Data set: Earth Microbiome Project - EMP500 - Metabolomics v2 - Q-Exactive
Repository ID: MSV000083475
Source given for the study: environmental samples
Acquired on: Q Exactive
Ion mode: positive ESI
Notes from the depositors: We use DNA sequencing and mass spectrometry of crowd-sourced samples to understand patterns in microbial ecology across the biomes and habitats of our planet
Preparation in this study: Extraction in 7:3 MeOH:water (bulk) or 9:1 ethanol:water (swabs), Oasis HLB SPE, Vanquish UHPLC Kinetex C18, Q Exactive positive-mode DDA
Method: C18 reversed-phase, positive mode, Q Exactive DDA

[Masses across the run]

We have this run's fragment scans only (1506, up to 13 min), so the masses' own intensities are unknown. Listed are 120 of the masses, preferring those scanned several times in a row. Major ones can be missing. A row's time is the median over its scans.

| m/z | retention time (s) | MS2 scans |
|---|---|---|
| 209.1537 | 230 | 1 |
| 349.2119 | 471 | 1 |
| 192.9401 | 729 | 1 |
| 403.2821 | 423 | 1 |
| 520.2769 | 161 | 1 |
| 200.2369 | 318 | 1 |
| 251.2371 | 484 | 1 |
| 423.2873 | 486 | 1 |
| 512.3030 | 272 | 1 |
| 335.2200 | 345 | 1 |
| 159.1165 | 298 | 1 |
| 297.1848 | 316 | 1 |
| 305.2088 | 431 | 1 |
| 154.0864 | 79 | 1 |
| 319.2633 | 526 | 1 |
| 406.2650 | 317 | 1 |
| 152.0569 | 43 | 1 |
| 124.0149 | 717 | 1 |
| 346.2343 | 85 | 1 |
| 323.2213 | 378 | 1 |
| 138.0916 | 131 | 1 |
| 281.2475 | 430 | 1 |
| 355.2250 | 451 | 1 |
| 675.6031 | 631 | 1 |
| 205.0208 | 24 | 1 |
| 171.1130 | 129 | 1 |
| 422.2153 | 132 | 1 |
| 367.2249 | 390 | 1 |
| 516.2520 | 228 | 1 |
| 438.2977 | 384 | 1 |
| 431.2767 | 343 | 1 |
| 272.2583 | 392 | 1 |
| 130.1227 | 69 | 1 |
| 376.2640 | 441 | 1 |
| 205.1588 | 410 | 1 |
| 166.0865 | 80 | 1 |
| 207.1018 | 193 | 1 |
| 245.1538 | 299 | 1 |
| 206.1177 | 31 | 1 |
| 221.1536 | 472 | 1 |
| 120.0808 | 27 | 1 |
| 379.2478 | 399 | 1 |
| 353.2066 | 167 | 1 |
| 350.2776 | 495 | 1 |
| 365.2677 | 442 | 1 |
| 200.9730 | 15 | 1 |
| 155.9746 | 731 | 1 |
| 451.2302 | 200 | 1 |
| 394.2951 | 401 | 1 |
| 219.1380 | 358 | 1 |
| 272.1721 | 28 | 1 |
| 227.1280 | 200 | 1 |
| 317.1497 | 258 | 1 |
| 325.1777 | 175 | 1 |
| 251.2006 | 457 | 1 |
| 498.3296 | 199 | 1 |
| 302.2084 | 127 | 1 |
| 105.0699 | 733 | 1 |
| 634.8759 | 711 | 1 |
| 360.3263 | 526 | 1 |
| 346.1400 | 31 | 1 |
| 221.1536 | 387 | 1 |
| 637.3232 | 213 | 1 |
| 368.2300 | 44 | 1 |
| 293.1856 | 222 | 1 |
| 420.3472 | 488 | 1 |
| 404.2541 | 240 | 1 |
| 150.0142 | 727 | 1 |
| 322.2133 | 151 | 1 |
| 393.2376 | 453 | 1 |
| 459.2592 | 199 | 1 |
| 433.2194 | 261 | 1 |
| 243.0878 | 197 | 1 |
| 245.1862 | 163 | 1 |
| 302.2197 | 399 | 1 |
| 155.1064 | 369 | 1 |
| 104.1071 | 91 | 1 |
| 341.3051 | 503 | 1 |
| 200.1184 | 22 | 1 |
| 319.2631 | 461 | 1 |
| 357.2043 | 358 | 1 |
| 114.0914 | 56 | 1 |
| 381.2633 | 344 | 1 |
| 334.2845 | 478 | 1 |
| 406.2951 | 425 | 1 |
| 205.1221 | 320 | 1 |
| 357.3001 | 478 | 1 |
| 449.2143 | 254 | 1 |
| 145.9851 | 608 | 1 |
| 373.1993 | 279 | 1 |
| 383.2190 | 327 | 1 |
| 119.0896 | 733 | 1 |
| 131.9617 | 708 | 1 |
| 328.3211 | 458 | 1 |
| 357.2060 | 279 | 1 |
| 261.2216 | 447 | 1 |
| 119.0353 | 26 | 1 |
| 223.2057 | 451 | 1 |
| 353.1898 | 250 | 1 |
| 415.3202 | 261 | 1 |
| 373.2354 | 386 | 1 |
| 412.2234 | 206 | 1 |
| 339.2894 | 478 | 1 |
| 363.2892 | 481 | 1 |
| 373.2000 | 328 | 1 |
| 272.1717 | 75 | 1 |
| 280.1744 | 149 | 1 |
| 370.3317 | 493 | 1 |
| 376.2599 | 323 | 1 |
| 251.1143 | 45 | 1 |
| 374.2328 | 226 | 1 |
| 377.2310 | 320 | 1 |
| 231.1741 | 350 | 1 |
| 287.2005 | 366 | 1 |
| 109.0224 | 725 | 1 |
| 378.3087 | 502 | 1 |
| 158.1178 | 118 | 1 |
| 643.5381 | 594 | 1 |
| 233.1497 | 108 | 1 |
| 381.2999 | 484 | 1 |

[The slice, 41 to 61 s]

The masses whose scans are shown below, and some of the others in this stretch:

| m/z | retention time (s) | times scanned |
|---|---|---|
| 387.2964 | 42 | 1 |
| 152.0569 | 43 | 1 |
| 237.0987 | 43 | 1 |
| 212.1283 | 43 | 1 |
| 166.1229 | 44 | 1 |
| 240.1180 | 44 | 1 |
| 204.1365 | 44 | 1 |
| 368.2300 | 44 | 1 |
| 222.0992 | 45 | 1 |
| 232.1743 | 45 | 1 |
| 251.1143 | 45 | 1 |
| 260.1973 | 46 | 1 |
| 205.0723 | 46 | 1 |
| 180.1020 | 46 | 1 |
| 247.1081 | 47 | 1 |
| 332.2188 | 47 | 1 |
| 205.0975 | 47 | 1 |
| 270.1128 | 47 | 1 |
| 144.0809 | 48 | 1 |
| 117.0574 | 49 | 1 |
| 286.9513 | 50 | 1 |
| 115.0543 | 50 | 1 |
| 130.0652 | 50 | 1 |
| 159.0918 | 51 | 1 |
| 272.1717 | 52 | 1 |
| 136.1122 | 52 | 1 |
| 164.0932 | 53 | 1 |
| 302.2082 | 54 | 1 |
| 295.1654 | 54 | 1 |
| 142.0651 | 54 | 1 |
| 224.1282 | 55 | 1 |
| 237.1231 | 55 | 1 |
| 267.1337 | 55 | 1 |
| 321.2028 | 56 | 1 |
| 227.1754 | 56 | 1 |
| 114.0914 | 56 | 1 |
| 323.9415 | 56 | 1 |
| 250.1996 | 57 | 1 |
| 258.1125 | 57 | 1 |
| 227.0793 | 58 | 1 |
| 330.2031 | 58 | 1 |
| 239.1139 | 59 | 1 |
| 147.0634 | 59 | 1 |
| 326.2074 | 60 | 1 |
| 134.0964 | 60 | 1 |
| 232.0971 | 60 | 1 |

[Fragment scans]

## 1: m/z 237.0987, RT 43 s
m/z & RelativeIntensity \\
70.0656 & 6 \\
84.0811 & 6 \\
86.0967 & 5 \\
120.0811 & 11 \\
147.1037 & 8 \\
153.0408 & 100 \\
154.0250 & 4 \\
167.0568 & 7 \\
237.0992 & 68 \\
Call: Ion formula probably C10H13N4O3+. This scan alone may not settle the call. (p = 0.89).
Peak formulas, by exact mass:
- 237.0992 = precursor
- 167.0568 = C6H7N4O2+
- 154.0250 = C5H4N3O3+
- 153.0408 = C5H5N4O2+
- 120.0811 = C8H10N+
- 84.0811 = C5H10N+
- 70.0656 = C4H8N+

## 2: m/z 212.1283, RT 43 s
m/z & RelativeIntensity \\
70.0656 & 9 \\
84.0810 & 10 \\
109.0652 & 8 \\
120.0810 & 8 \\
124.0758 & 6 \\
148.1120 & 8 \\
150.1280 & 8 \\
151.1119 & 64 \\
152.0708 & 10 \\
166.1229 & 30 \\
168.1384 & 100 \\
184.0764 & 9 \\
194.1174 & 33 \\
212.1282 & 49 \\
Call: Likely formula C11H17NO3 ([M+H]+, ion C11H18NO3+). (p = 0.82).
Peak formulas, by exact mass:
- 212.1282 = precursor
- 194.1174 = C11H16NO2+
- 168.1384 = C10H18NO+
- 166.1229 = C10H16NO+
- 152.0708 = C8H10NO2+
- 151.1119 = C10H15O+
- 150.1280 = C10H16N+
- 148.1120 = C10H14N+
- 124.0758 = C7H10NO+
- 120.0810 = C8H10N+
- 109.0652 = C7H9O+
- 84.0810 = C5H10N+
- 70.0656 = C4H8N+

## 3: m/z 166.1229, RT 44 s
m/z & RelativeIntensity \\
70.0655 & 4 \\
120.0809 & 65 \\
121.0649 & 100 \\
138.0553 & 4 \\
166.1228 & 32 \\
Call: Composition C10H16NO+; not identified further. (p = 1.00).
Peak formulas, by exact mass:
- 166.1228 = precursor
- 121.0649 = C8H9O+
- 120.0809 = C8H10N+
- 70.0655 = C4H8N+

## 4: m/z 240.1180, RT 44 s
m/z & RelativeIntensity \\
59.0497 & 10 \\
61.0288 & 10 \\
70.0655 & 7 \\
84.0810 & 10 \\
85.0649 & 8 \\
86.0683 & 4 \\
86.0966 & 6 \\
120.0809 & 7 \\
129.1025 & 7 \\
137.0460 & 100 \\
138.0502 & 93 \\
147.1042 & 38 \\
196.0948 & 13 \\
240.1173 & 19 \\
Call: Composition C10H15N4O3+; not identified further. The selected precursor is its M+1 isotope peak.

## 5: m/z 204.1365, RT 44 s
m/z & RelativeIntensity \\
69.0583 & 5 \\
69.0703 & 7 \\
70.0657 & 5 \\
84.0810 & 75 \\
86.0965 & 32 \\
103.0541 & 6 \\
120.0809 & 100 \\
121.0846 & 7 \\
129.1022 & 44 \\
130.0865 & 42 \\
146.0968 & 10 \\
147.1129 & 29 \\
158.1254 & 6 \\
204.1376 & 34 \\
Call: Small ions: 146.0968 C10H12N+, 120.0809 C8H10N+, 103.0541 C8H7+, 86.0965 C5H12N+, 84.0810 C5H10N+, 70.0657 C4H8N+, 69.0703 C5H9+. Often a marker: 120.0809 (phenylalanine immonium), 86.0965 (leucine or isoleucine immonium), 84.0810 (lysine or pipecolate immonium); isomers are possible. Formula: undetermined. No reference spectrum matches.

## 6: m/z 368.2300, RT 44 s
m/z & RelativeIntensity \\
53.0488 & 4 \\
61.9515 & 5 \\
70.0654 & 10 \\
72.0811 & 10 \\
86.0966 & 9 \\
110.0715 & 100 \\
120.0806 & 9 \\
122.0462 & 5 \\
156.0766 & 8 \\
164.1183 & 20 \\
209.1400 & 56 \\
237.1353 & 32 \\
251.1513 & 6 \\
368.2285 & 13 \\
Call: Likely formula C17H29N5O4 ([M+H]+, ion C17H30N5O4+). (p = 0.97).
Peak formulas, by exact mass:
- 368.2285 = precursor
- 237.1353 = C11H17N4O2+
- 209.1400 = C10H17N4O+
- 164.1183 = C9H14N3+
- 156.0766 = C6H10N3O2+
- 120.0806 = C8H10N+
- 110.0715 = C5H8N3+
- 86.0966 = C5H12N+
- 72.0811 = C4H10N+
- 70.0654 = C4H8N+
Chance of each structure for C17H29N5O4 [M+H]+:
- CC(C)CC(NC(=O)C(NC(=O)C(N)Cc1cnc[nH]1)C(C)C)C(=O)O (0.06)
- CCC(C)C(NC(=O)C(NC(=O)C(N)Cc1cnc[nH]1)C(C)C)C(=O)O (0.05)
- other (0.89)

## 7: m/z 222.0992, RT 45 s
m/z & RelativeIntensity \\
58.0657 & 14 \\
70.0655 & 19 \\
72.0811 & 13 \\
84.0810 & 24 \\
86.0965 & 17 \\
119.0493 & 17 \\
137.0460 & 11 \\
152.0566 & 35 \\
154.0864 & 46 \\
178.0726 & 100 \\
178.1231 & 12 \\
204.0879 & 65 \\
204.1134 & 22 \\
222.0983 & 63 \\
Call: Composition C9H12N5O2+; not identified further. (p = 0.98).
Peak formulas, by exact mass:
- 222.0983 = precursor
- 204.0879 = C9H10N5O+
- 178.0726 = C7H8N5O+
- 152.0566 = C5H6N5O+
- 137.0460 = C5H5N4O+
- 84.0810 = C5H10N+
- 70.0655 = C4H8N+
- 58.0657 = C3H8N+

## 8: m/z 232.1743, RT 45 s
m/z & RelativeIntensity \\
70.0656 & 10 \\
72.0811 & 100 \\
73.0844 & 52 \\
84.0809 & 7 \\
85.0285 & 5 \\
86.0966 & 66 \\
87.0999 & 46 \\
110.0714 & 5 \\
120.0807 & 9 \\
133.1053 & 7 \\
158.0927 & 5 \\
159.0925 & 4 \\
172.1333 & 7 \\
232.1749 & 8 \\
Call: Tentatively ValylIsoleucine, CCC(C)C(NC(=O)C(N)C(C)C)C(=O)O or a related isomer (C11H22N2O3, [M+H]+). The selected precursor is its M+1 isotope peak. (p = 0.51)

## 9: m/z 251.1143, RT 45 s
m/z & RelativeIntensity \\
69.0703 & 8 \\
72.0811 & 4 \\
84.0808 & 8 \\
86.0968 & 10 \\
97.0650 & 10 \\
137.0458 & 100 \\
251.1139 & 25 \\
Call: Ion formula probably C11H15N4O3+. This scan alone may not settle the call. (p = 0.73).
Peak formulas, by exact mass:
- 251.1139 = precursor
- 137.0458 = C5H5N4O+
- 97.0650 = C6H9O+
- 86.0968 = C5H12N+
- 84.0808 = C5H10N+
- 72.0811 = C4H10N+
- 69.0703 = C5H9+

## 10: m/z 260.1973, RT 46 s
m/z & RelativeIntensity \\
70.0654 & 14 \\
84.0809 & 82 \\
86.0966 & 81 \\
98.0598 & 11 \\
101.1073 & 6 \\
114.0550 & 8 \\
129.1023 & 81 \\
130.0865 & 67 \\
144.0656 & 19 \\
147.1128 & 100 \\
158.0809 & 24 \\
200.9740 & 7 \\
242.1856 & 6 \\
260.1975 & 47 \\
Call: Likely formula C12H25N3O3 ([M+H]+, ion C12H26N3O3+). (p = 0.98).
Peak formulas, by exact mass:
- 260.1975 = precursor
- 242.1856 = C12H24N3O2+
- 158.0809 = C7H12NO3+
- 147.1128 = C6H15N2O2+
- 144.0656 = C6H10NO3+
- 130.0865 = C6H12NO2+
- 129.1023 = C6H13N2O+
- 114.0550 = C5H8NO2+
- 101.1073 = C5H13N2+
- 98.0598 = C5H8NO+
- 86.0966 = C5H12N+
- 84.0809 = C5H10N+
- 70.0654 = C4H8N+
Chance of each structure for C12H25N3O3 [M+H]+:
- isoleucyl-lysine, CCC(C)C(N)C(=O)NC(CCCCN)C(=O)O (0.20)
- leucyllysine, CC(C)CC(N)C(=O)NC(CCCCN)C(=O)O (0.12)
- other (0.68)

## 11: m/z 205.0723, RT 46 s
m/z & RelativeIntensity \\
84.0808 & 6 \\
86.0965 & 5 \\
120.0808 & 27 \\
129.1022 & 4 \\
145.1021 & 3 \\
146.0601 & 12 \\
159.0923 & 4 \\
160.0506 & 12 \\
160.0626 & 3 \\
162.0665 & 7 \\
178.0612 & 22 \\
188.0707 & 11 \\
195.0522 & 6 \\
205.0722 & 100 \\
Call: Composition C9H9N4O2+; not identified further. This ion alone may not settle the call.

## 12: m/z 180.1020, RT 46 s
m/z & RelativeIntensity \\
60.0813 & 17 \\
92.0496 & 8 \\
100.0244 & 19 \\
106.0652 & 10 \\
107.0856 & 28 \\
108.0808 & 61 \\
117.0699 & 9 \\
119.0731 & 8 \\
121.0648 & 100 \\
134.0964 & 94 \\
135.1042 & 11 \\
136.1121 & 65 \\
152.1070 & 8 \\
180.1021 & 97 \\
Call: Likely formula C10H13NO2 ([M+H]+, ion C10H14NO2+). (p = 0.84).
Peak formulas, by exact mass:
- 180.1021 = precursor
- 152.1070 = C9H14NO+
- 136.1121 = C9H14N+
- 135.1042 = C9H13N+•
- 134.0964 = C9H12N+
- 121.0648 = C8H9O+
- 117.0699 = C9H9+
- 108.0808 = C7H10N+
- 107.0856 = C8H11+
- 106.0652 = C7H8N+
- 92.0496 = C6H6N+
- 60.0813 = C3H10N+

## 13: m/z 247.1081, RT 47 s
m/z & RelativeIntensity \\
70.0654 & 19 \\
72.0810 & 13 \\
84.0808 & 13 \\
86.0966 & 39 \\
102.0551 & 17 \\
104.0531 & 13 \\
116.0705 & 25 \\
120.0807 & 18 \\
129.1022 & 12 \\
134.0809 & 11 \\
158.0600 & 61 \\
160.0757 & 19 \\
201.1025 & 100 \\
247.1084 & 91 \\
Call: Ion formula probably C13H15N2O3+. (p = 0.76).
Peak formulas, by exact mass:
- 247.1084 = precursor
- 201.1025 = C12H13N2O+
- 160.0757 = C10H10NO+
- 158.0600 = C10H8NO+
- 120.0807 = C8H10N+
- 116.0705 = C5H10NO2+
- 102.0551 = C4H8NO2+
- 84.0808 = C5H10N+
- 72.0810 = C4H10N+
- 70.0654 = C4H8N+

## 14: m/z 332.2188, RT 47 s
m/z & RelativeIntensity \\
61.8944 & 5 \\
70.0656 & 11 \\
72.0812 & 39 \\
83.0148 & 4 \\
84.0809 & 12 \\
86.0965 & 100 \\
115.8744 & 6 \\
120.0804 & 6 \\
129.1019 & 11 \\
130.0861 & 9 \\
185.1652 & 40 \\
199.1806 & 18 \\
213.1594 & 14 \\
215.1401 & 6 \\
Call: Likely formula C15H29N3O5 ([M+H]+, ion C15H30N3O5+). (p = 0.96).
Peak formulas, by exact mass:
- 213.1594 = C11H21N2O2+
- 199.1806 = C11H23N2O+
- 185.1652 = C10H21N2O+
- 130.0861 = C6H12NO2+
- 129.1019 = C6H13N2O+
- 120.0804 = C8H10N+
- 86.0965 = C5H12N+
- 84.0809 = C5H10N+
- 72.0812 = C4H10N+
- 70.0656 = C4H8N+
Chance of each structure for C15H29N3O5 [M+H]+:
- Leu-Val-Thr, CC(C)CC(N)C(=O)NC(C(=O)NC(C(=O)O)C(C)O)C(C)C (0.09)
- Ile-Val-Thr, CCC(C)C(N)C(=O)NC(C(=O)NC(C(=O)O)C(C)O)C(C)C (0.03)
- other (0.88)

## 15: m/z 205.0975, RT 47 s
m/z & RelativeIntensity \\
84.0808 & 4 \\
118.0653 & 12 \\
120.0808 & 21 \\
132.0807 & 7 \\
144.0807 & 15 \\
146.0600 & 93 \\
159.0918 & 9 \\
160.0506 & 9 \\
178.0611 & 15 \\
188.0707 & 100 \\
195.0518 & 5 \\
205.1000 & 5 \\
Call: [M+H]+ of Tryptophan (C11H12N2O2); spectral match. NC(Cc1c[nH]c2ccccc12)C(=O)O The spectrum does not separate it from O=C(O)CNCc1c[nH]c2ccccc12.
Peak formulas, by exact mass:
- 188.0707 = C11H10NO2+
- 159.0918 = C10H11N2+
- 146.0600 = C9H8NO+
- 144.0807 = C10H10N+
- 132.0807 = C9H10N+
- 118.0653 = C8H8N+

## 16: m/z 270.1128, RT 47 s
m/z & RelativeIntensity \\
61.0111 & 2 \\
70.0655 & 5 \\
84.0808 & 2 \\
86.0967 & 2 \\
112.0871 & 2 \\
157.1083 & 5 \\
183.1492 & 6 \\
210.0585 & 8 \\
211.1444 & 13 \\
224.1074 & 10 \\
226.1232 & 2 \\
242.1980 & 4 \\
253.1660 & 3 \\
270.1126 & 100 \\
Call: Ion formula probably C16H16NO3+. This scan alone may not settle the call.

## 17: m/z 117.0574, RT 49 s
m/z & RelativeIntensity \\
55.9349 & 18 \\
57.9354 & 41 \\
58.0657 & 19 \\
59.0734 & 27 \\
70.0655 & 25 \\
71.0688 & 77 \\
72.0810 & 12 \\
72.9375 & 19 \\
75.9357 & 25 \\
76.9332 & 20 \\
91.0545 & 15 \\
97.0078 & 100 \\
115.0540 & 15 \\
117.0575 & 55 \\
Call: Formula: undetermined. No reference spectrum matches.

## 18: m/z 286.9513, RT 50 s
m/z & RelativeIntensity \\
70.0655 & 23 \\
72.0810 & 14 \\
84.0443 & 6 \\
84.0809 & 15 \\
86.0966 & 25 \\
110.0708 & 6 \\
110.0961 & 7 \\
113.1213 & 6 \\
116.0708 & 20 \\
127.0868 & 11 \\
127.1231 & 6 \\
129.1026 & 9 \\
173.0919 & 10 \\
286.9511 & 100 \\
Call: Small ions: 86.0966 C5H12N+, 84.0809 C5H10N+, 84.0443 C4H6NO+, 72.0810 C4H10N+, 70.0655 C4H8N+. Often a marker: 86.0966 (leucine or isoleucine immonium), 84.0809 (lysine or pipecolate immonium), 84.0443 (glutamate or glutamine fragment); isomers are possible. Formula: undetermined. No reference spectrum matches.

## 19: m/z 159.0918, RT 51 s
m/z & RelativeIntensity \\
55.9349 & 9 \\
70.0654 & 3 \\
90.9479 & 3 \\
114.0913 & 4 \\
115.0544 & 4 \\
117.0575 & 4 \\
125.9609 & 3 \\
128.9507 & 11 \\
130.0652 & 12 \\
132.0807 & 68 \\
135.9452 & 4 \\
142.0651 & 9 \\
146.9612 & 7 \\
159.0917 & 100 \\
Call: Composition C10H11N2+; not identified further. (p = 1.00).
Peak formulas, by exact mass:
- 159.0917 = precursor
- 142.0651 = C10H8N+
- 132.0807 = C9H10N+
- 130.0652 = C9H8N+
- 115.0544 = C9H7+
- 70.0654 = C4H8N+

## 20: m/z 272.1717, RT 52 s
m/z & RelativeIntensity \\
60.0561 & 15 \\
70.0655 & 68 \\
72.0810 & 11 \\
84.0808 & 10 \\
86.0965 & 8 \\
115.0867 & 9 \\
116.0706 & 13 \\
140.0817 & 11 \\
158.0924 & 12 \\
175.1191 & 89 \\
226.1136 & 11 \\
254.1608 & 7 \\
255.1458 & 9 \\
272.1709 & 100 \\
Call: C11H21N5O3, [M+H]+: Prolylarginine or an isomer (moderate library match). N=C(N)NCCCC(NC(=O)C1CCCN1)C(=O)O.
Peak formulas, by exact mass:
- 272.1709 = precursor
- 255.1458 = C11H19N4O3+
- 254.1608 = C11H20N5O2+
- 175.1191 = C6H15N4O2+
- 158.0924 = C6H12N3O2+
- 140.0817 = C6H10N3O+
- 116.0706 = C5H10NO2+
- 115.0867 = C5H11N2O+
- 84.0808 = C5H10N+
- 72.0810 = C4H10N+
- 70.0655 = C4H8N+

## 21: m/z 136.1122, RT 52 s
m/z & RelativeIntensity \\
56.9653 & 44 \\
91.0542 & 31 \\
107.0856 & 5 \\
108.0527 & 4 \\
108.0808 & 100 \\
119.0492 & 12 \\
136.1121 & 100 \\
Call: Composition C9H14N+; not identified further. (p = 0.99).
Peak formulas, by exact mass:
- 136.1121 = precursor
- 108.0808 = C7H10N+
- 107.0856 = C8H11+
- 91.0542 = C7H7+

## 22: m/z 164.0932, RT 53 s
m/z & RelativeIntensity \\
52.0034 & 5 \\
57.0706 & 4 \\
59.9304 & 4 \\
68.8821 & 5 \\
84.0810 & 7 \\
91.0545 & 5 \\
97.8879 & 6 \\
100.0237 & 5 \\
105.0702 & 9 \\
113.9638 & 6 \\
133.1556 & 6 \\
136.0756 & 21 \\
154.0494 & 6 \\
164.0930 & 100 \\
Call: Ion formula probably C7H10N5+. This scan alone may not settle the call.

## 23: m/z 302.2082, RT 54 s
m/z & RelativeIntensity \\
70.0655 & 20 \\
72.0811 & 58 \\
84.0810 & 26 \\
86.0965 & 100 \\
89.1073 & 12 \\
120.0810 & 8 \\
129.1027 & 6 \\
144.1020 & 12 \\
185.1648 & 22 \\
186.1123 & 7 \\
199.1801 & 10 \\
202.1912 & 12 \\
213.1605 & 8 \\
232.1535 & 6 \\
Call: Likely formula C14H27N3O4 ([M+H]+, ion C14H28N3O4+). (p = 0.94).
Peak formulas, by exact mass:
- 232.1535 = C11H22NO4+
- 213.1605 = C11H21N2O2+
- 202.1912 = C10H24N3O+
- 199.1801 = C11H23N2O+
- 186.1123 = C9H16NO3+
- 185.1648 = C10H21N2O+
- 144.1020 = C7H14NO2+
- 129.1027 = C6H13N2O+
- 120.0810 = C8H10N+
- 89.1073 = C4H13N2+
- 86.0965 = C5H12N+
- 84.0810 = C5H10N+
- 72.0811 = C4H10N+
- 70.0655 = C4H8N+
Chance of each structure for C14H27N3O4 [M+H]+:
- Ile-Val-Ala, CCC(C)C(N)C(=O)NC(C(=O)NC(C)C(=O)O)C(C)C (0.23)
- Val-Ile-Ala, CCC(C)C(NC(=O)C(N)C(C)C)C(=O)NC(C)C(=O)O (0.04)
- Leu-Val-Ala, CC(C)CC(N)C(=O)NC(C(=O)NC(C)C(=O)O)C(C)C (0.03)
- other (0.70)

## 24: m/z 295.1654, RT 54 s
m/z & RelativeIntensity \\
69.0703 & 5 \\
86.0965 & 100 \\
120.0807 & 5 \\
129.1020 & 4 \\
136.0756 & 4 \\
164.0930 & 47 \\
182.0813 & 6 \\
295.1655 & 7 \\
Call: Likely formula C15H22N2O4 ([M+H]+, ion C15H23N2O4+). (p = 0.97). Likely class: Carboxylic acids and derivatives.
Peak formulas, by exact mass:
- 295.1655 = precursor
- 182.0813 = C9H12NO3+
- 136.0756 = C8H10NO+
- 129.1020 = C6H13N2O+
- 120.0807 = C8H10N+
- 86.0965 = C5H12N+
- 69.0703 = C5H9+
Chance of each structure for C15H22N2O4 [M+H]+:
- Ile-Tyr, CCC(C)C(N)C(=O)NC(Cc1ccc(O)cc1)C(=O)O (0.27)
- H-Leu-Tyr-OH, CC(C)CC(N)C(=O)NC(Cc1ccc(O)cc1)C(=O)O (0.11)
- other (0.62)

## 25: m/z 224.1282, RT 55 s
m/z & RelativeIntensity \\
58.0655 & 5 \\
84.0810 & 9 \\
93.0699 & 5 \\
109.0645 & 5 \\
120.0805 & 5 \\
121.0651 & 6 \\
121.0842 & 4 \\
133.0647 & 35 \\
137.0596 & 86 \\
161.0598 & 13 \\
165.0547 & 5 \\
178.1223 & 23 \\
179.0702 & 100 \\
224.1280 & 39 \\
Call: Composition C12H18NO3+; not identified further. (p = 1.00). Likely class: Carboxylic acids and derivatives.
Peak formulas, by exact mass:
- 224.1280 = precursor
- 179.0702 = C10H11O3+
- 178.1223 = C11H16NO+
- 165.0547 = C9H9O3+
- 161.0598 = C10H9O2+
- 137.0596 = C8H9O2+
- 133.0647 = C9H9O+
- 121.0651 = C8H9O+
- 120.0805 = C8H10N+
- 109.0645 = C7H9O+
- 93.0699 = C7H9+
- 84.0810 = C5H10N+
- 58.0655 = C3H8N+

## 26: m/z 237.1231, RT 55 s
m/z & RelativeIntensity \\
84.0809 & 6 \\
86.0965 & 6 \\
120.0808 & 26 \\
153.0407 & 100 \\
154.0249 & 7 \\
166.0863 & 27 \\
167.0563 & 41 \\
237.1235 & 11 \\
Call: Composition C12H17N2O3+; not identified further. This scan alone may not settle the call.

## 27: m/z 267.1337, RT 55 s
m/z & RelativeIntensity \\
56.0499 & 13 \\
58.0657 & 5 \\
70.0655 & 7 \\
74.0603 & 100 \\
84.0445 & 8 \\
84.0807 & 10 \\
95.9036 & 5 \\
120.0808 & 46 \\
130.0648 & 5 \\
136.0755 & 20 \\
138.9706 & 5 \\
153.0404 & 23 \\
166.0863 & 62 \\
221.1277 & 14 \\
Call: Tentative: H-Thr-Phe-OH (C13H18N2O4, [M+H]+), CC(O)C(N)C(=O)NC(Cc1ccccc1)C(=O)O, or a close isomer.
Peak formulas, by exact mass:
- 221.1277 = C12H17N2O2+
- 166.0863 = C9H12NO2+
- 136.0755 = C8H10NO+
- 120.0808 = C8H10N+
- 84.0807 = C5H10N+
- 84.0445 = C4H6NO+
- 74.0603 = C3H8NO+
- 70.0655 = C4H8N+
- 58.0657 = C3H8N+
- 56.0499 = C3H6N+

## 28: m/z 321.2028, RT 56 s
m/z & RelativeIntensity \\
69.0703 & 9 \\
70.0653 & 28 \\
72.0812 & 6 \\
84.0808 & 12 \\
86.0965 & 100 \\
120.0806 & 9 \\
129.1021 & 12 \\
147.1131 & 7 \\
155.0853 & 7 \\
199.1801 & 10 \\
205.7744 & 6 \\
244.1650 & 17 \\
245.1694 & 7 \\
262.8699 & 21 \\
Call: Small ions: 147.1131 C6H15N2O2+, 129.1021 C6H13N2O+, 120.0806 C8H10N+, 86.0965 C5H12N+, 84.0808 C5H10N+, 72.0812 C4H10N+, 70.0653 C4H8N+, 69.0703 C5H9+. Often a marker: 86.0965 (leucine or isoleucine immonium), 70.0653 (proline immonium); isomers are possible. Formula candidates: C15H33N2OS2+, score 0.20. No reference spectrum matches.

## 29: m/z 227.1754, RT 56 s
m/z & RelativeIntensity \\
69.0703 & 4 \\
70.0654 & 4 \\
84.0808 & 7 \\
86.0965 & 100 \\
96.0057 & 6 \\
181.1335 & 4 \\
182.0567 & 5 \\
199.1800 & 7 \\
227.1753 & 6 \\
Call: Composition C12H23N2O2+; not identified further. (p = 0.99).
Peak formulas, by exact mass:
- 227.1753 = precursor
- 199.1800 = C11H23N2O+
- 181.1335 = C10H17N2O+
- 86.0965 = C5H12N+
- 84.0808 = C5H10N+
- 70.0654 = C4H8N+
- 69.0703 = C5H9+
Chance of each structure for C12H24N2O3 [M+H-H2O]+:
- Leucylleucine, CC(C)CC(N)C(=O)NC(CC(C)C)C(=O)O (0.05)
- H-Leu-Ile-OH, CCC(C)C(NC(=O)C(N)CC(C)C)C(=O)O (0.04)
- Isoleucylisoleucine, CCC(C)C(N)C(=O)NC(C(=O)O)C(C)CC (0.04)
- other (0.87)

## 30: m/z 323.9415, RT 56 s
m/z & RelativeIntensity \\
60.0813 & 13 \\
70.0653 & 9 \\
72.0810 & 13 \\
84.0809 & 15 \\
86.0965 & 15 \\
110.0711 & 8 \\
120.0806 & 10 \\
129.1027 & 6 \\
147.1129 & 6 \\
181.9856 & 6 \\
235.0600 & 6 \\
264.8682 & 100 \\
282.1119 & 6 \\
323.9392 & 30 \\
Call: Precursor loses C3H9N to 264.8682. Small ions: 120.0806 C8H10N+, 110.0711 C5H8N3+, 86.0965 C5H12N+, 84.0809 C5H10N+, 72.0810 C4H10N+, 70.0653 C4H8N+, 60.0813 C3H10N+. Often a marker: 86.0965 (leucine or isoleucine immonium), 84.0809 (lysine or pipecolate immonium); isomers are possible. Formula: undetermined. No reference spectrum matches.

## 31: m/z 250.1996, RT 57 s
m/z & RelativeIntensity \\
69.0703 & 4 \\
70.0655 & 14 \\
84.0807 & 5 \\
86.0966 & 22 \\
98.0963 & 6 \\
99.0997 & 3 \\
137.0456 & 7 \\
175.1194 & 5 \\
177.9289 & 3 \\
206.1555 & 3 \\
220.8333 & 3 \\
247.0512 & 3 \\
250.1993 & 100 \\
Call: Small ions: 86.0966 C5H12N+. Often a marker: 86.0966 (leucine or isoleucine immonium); isomers are possible. Formula: undetermined. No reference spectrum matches.

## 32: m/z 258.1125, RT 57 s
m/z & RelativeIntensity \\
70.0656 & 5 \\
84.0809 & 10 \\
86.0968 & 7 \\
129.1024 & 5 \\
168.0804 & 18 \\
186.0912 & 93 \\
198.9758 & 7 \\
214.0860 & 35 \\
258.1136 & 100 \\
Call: Likely formula C15H15NO3 ([M+H]+, ion C15H16NO3+). (p = 0.87).
Peak formulas, by exact mass:
- 258.1136 = precursor
- 214.0860 = C13H12NO2+
- 186.0912 = C12H12NO+
- 168.0804 = C12H10N+
- 84.0809 = C5H10N+
- 70.0656 = C4H8N+
Chance of each structure for C15H15NO3 [M+H]+:
- O=C(OCCO)c1ccc(Cc2ccccc2)cn1 (in silico) (0.13)
- other (0.87)

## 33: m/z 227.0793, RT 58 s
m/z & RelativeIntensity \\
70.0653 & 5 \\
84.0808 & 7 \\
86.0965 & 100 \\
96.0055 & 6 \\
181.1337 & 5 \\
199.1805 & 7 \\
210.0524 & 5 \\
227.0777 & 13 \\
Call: Composition C11H12N2NaO2+; not identified further.

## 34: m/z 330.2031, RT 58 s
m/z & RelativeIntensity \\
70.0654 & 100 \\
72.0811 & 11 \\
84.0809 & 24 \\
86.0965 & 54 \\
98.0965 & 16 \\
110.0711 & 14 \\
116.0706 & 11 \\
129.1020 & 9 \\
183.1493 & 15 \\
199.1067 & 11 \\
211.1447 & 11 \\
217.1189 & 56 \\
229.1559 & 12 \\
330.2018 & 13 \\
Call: Tentatively Ile-Pro-Thr, CCC(C)C(N)C(=O)N1CCCC1C(=O)NC(C(=O)O)C(C)O or a related isomer (C15H27N3O5, [M+H]+). (p = 0.58).
Peak formulas, by exact mass:
- 330.2018 = precursor
- 217.1189 = C9H17N2O4+
- 211.1447 = C11H19N2O2+
- 199.1067 = C9H15N2O3+
- 183.1493 = C10H19N2O+
- 129.1020 = C6H13N2O+
- 116.0706 = C5H10NO2+
- 110.0711 = C5H8N3+
- 98.0965 = C6H12N+
- 86.0965 = C5H12N+
- 84.0809 = C5H10N+
- 72.0811 = C4H10N+
- 70.0654 = C4H8N+

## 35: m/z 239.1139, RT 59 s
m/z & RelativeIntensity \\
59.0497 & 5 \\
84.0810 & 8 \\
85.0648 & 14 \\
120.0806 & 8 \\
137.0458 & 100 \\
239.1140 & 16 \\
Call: Likely formula C10H14N4O3 ([M+H]+, ion C10H15N4O3+). (p = 0.95).
Peak formulas, by exact mass:
- 239.1140 = precursor
- 137.0458 = C5H5N4O+
- 120.0806 = C8H10N+
- 85.0648 = C5H9O+
- 84.0810 = C5H10N+
- 59.0497 = C3H7O+
Chance of each structure for C10H14N4O3 [M+H]+:
- 9-[4-hydroxy-3-(hydroxymethyl)butyl]-1H-purin-6-one, O=c1[nH]cnc2c1ncn2CCC(CO)CO (0.11)
- 9-(4-hydroxy-3-methoxybutyl)-1H-purin-6-one, COC(CO)CCn1cnc2c(=O)[nH]cnc21 (0.05)
- other (0.84)

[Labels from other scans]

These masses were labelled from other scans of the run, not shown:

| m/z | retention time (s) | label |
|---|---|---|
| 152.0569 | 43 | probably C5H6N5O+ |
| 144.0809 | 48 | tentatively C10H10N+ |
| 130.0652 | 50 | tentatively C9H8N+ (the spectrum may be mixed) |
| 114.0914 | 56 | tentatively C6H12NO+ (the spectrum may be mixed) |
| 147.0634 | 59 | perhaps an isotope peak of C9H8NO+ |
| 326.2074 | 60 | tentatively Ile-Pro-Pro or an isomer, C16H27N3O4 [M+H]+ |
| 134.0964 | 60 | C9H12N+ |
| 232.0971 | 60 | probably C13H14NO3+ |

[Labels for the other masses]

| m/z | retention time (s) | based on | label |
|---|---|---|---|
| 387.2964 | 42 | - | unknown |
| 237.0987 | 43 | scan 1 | tentatively C10H13N4O3+ |
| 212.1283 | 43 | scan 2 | probably C11H17NO3 [M+H]+ |
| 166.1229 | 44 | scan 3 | C10H16NO+ |
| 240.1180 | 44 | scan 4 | perhaps an isotope peak of C10H15N4O3+ |
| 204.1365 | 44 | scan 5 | unknown |
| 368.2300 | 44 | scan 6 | probably C17H29N5O4 [M+H]+ |
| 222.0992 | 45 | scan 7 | C9H12N5O2+ |
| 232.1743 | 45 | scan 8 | perhaps an isotope peak of C11H23N2O3+ |
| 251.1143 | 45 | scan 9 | tentatively C11H15N4O3+ |
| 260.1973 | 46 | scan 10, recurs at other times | probably C12H25N3O3 [M+H]+ (perhaps background, or a peak's tail) |
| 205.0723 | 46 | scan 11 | probably C9H9N4O2+ |
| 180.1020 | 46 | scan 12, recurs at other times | probably C10H13NO2 [M+H]+ (perhaps background, or a peak's tail) |
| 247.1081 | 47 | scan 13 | tentatively C13H15N2O3+ |
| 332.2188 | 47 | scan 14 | probably C15H29N3O5 [M+H]+ |
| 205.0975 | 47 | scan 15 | putatively Tryptophan or an isomer, C11H12N2O2 [M+H]+ |
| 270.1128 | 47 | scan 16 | tentatively C16H16NO3+ |
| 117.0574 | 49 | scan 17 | unknown |
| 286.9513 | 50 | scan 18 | unknown |
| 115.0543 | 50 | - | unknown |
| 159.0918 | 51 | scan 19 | C10H11N2+ |
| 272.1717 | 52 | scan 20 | tentatively Prolylarginine or an isomer, C11H21N5O3 [M+H]+ |
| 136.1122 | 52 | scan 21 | C9H14N+ |
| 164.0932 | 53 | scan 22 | tentatively C7H10N5+ |
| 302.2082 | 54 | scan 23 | probably C14H27N3O4 [M+H]+ |
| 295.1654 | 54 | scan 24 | probably C15H22N2O4 [M+H]+ |
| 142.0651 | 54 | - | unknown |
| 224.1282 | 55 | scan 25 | C12H18NO3+ |
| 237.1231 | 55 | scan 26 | probably C12H17N2O3+ |
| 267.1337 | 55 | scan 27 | tentatively H-Thr-Phe-OH or an isomer, C13H18N2O4 [M+H]+ |
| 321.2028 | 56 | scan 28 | unknown |
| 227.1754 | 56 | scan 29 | C12H23N2O2+ |
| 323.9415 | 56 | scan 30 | unknown |
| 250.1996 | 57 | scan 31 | unknown |
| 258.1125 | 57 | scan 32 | probably C15H15NO3 [M+H]+ |
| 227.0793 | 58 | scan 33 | probably C11H12N2NaO2+ |
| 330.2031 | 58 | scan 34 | tentatively Ile-Pro-Thr or an isomer, C15H27N3O5 [M+H]+ |
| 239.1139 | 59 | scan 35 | probably C10H14N4O3 [M+H]+ |